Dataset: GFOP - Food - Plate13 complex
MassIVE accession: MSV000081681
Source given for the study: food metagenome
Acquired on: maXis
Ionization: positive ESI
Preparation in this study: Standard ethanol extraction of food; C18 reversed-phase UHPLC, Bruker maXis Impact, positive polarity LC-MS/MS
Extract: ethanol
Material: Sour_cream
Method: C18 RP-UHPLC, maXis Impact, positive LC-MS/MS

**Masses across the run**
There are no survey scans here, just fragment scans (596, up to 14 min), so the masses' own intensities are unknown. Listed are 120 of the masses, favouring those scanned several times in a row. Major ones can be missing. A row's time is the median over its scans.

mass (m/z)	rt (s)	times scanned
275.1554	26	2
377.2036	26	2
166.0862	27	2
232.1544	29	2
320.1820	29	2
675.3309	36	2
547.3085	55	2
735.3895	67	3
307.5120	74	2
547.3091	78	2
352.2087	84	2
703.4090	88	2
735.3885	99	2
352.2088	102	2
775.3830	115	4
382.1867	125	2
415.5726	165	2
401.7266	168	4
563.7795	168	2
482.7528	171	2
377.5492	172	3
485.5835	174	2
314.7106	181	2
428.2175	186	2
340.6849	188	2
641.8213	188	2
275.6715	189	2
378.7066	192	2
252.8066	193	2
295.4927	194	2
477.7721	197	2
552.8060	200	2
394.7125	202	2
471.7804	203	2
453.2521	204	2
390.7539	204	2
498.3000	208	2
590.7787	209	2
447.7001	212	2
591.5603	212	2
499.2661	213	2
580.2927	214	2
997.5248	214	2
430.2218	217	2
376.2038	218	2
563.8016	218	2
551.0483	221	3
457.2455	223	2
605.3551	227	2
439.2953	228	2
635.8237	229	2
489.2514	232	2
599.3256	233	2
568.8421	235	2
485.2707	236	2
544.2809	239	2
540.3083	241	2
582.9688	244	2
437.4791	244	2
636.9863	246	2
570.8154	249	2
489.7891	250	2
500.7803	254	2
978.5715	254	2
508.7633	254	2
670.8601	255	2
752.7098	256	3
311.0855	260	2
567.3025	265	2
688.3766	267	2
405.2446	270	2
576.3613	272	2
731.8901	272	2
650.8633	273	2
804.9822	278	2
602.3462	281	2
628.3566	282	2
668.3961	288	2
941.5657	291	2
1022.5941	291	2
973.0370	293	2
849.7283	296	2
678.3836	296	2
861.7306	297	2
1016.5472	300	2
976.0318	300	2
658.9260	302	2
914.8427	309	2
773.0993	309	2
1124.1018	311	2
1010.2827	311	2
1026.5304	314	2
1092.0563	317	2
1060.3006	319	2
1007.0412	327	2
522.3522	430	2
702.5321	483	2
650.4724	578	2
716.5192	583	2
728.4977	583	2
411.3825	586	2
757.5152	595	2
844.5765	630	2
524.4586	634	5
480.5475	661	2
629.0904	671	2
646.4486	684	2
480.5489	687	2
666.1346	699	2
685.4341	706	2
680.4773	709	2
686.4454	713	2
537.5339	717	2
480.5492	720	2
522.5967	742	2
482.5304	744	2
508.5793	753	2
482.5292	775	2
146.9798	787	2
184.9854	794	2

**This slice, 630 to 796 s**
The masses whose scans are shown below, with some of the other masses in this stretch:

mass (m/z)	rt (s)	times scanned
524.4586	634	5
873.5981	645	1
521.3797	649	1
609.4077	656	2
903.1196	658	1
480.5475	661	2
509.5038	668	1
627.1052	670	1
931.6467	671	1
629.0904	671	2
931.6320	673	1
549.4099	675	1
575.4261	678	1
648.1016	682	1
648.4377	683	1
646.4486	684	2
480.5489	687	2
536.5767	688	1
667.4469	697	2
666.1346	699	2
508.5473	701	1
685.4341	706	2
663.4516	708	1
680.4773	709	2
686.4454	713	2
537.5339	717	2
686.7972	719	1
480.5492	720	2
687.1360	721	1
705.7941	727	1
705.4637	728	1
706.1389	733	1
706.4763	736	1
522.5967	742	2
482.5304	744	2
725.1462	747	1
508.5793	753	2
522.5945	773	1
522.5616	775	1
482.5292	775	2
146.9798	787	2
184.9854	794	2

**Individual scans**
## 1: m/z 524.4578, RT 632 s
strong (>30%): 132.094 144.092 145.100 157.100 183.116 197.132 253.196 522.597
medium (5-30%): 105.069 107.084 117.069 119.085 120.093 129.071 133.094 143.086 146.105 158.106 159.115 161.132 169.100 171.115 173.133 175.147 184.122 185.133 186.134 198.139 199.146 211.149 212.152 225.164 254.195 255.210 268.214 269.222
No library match. No confident formula.

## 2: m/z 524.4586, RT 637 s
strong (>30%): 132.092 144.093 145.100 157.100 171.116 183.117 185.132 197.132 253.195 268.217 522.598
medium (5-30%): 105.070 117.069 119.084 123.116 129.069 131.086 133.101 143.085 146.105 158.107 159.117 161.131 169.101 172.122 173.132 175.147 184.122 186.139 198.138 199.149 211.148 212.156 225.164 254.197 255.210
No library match. No confident formula.

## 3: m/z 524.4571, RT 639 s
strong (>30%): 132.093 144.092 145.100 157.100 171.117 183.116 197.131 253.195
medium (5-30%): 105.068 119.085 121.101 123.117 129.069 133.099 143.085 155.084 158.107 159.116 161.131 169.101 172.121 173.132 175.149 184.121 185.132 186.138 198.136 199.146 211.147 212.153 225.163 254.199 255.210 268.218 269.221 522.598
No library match. No confident formula. Low-mass fragments fit 159.116 C12H15+, 123.117 C9H15+.

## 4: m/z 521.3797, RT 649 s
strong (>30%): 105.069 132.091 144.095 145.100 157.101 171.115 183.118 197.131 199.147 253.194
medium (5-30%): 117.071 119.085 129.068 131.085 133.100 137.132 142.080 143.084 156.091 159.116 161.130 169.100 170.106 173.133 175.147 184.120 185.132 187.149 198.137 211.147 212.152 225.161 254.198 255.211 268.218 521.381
C29H54NaO6+; most likely C29H54O6 as [M+Na]+. No structure assigned. A better scan would help confirm this. Estimated probability 0.89.
Peak assignments:
521.381 C29H54NaO6+ precursor
255.211 C19H27+
199.147 C15H19+
185.132 C14H17+
183.118 C14H15+
173.133 C13H17+
159.116 C12H15+
157.101 C12H13+
145.100 C11H13+
137.132 C10H17+
131.085 C10H11+
119.085 C9H11+
117.071 C9H9+
105.069 C8H9+

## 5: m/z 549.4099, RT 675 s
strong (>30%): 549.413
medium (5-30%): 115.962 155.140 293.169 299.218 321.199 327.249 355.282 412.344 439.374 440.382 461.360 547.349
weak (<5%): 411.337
Tentative composition C31H58NaO6+.
Peak assignments:
549.413 C31H58NaO6+ precursor
411.337 C23H48NaO4+
321.199 C17H30NaO4+
293.169 C15H26NaO4+

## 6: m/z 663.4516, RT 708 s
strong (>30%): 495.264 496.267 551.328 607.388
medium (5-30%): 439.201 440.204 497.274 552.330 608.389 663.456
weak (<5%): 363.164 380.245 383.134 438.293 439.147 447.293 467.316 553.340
Neutral formula C42H63O4P ([M+H]+); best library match Tris(2,4-di-tert-butylphenyl)phosphate, SMILES CC(C)(C)c1ccc(OP(=O)(Oc2ccc(C(C)(C)C)cc2C(C)(C)C)Oc2ccc(C(C)(C)C)cc2C(C)(C)C)c(C(C)(C)C)c1.
Peak assignments:
663.456 C42H64O4P+ precursor
607.388 C38H56O4P+
553.340 C34H50O4P+
551.328 C34H48O4P+
497.274 C30H42O4P+
495.264 C30H40O4P+
439.201 C26H32O4P+

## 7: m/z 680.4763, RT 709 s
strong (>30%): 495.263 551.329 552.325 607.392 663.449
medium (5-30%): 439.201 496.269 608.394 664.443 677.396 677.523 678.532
Comes out with scan 6, and the two masses fit one molecule, C42H63O4P, as [M+H]+ there and [M+NH4]+ here. The ion is then C42H67NO4P+.
Peak assignments:
664.443 C41H63NO4P+
663.449 C42H64O4P+
607.392 C38H56O4P+
552.325 C33H47NO4P+
551.329 C34H48O4P+
495.263 C30H40O4P+
439.201 C26H32O4P+

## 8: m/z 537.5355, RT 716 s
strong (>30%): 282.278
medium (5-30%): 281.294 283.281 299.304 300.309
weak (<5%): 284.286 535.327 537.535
[M+H]+ of C34H68N2O2; a weak lead is N-[2-(hexadecanoylamino)ethyl]hexadecanamide, CCCCCCCCCCCCCCCC(=O)NCCNC(=O)CCCCCCCCCCCCCCC or something close to it. Estimated probability 0.68.
Peak assignments:
537.535 C34H69N2O2+ precursor
299.304 C18H39N2O+
282.278 C18H36NO+
281.294 C18H37N2+

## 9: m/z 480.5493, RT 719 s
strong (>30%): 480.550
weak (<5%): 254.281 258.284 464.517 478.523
Tentative composition C33H70N+. Estimated probability 0.84.
Peak assignments:
480.550 C33H70N+ precursor
464.517 C32H66N+
254.281 C17H36N+

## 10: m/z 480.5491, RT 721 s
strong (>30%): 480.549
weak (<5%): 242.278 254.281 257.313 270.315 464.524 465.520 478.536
Tentative composition C33H70N+. A better scan would help confirm this. Estimated probability 0.82.
Peak assignments:
480.549 C33H70N+ precursor
270.315 C18H40N+
254.281 C17H36N+

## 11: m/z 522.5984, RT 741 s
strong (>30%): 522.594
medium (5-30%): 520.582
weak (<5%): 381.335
Ion formula C36H76N+; adduct and structure open. A better scan would help confirm this.

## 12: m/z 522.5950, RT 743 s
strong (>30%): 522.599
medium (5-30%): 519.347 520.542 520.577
Ion formula C36H76N+; adduct and structure open.

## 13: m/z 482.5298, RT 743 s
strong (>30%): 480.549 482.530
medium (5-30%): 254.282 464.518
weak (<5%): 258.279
Likely inorganic or metal-containing ion. Estimated probability 0.80.

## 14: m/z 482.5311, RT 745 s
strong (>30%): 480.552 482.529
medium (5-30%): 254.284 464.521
Likely inorganic or metal-containing ion. Estimated probability 0.80.

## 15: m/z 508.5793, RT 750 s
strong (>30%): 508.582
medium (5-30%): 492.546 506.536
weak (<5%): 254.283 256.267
Likely inorganic or metal-containing ion. Estimated probability 0.80.

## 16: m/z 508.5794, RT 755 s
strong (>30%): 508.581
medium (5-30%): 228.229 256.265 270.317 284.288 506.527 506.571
Likely inorganic or metal-containing ion. A better scan would help confirm this. Estimated probability 0.72.

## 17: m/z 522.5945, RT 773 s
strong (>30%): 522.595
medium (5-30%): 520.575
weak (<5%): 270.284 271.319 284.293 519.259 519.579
Tentative composition C36H76N+.

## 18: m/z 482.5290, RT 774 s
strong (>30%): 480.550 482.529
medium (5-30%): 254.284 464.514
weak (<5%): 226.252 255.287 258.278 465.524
Likely inorganic or metal-containing ion. Estimated probability 0.80.

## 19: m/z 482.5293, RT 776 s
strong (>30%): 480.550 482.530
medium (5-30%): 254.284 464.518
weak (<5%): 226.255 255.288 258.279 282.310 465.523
Likely inorganic or metal-containing ion. Estimated probability 0.80.

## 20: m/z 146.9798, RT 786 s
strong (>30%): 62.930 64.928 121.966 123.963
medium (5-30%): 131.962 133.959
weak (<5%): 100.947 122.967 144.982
Likely inorganic or metal-containing ion. Estimated probability 0.80.

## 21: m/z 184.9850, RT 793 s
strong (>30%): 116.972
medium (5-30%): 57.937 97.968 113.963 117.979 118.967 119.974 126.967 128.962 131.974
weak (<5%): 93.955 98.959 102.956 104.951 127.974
Likely inorganic or metal-containing ion. Estimated probability 0.80.

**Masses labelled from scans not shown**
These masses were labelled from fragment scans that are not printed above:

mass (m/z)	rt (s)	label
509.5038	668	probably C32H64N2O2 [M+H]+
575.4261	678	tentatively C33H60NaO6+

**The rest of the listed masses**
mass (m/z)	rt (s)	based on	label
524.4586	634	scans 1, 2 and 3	unknown
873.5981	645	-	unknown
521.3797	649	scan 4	probably C29H54O6 [M+Na]+
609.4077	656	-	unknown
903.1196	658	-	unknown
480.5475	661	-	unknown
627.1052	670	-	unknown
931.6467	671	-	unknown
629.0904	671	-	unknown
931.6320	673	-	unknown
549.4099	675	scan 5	tentatively C31H58NaO6+
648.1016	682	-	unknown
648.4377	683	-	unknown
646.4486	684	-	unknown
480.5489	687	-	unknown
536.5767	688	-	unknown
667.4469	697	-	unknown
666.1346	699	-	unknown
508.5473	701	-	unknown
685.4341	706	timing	probably [M+Na]+ of the molecule that gives 663.4516 (putatively Tris(2,4-di-tert-butylphenyl)phosphate), usually a lab contaminant
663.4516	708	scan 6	putatively Tris(2,4-di-tert-butylphenyl)phosphate, C42H63O4P [M+H]+, usually a lab contaminant
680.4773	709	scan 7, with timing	probably [M+NH4]+ of the molecule that gives 663.4516 (putatively Tris(2,4-di-tert-butylphenyl)phosphate), usually a lab contaminant
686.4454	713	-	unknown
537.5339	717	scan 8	tentatively N-[2-(hexadecanoylamino)ethyl]hexadecanamide or an isomer, C34H68N2O2 [M+H]+, usually a lab contaminant
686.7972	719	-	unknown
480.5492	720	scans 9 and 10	tentatively C33H70N+
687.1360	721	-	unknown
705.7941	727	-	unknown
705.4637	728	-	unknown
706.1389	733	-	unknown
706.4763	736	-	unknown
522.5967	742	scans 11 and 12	probably C36H76N+
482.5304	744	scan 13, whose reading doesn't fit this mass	unknown
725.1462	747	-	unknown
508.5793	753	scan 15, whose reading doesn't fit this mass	unknown
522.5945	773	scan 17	tentatively C36H76N+
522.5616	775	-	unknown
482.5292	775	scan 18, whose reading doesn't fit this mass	unknown
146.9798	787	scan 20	probably an inorganic or metal-containing ion
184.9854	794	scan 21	probably an inorganic or metal-containing ion

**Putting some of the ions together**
- At 708 s, 3 masses probably come from one molecule, putatively Tris(2,4-di-tert-butylphenyl)phosphate (C42H63O4P), usually a lab contaminant: 663.4516 [M+H]+, 685.4341 [M+Na]+ and 680.4773 [M+NH4]+.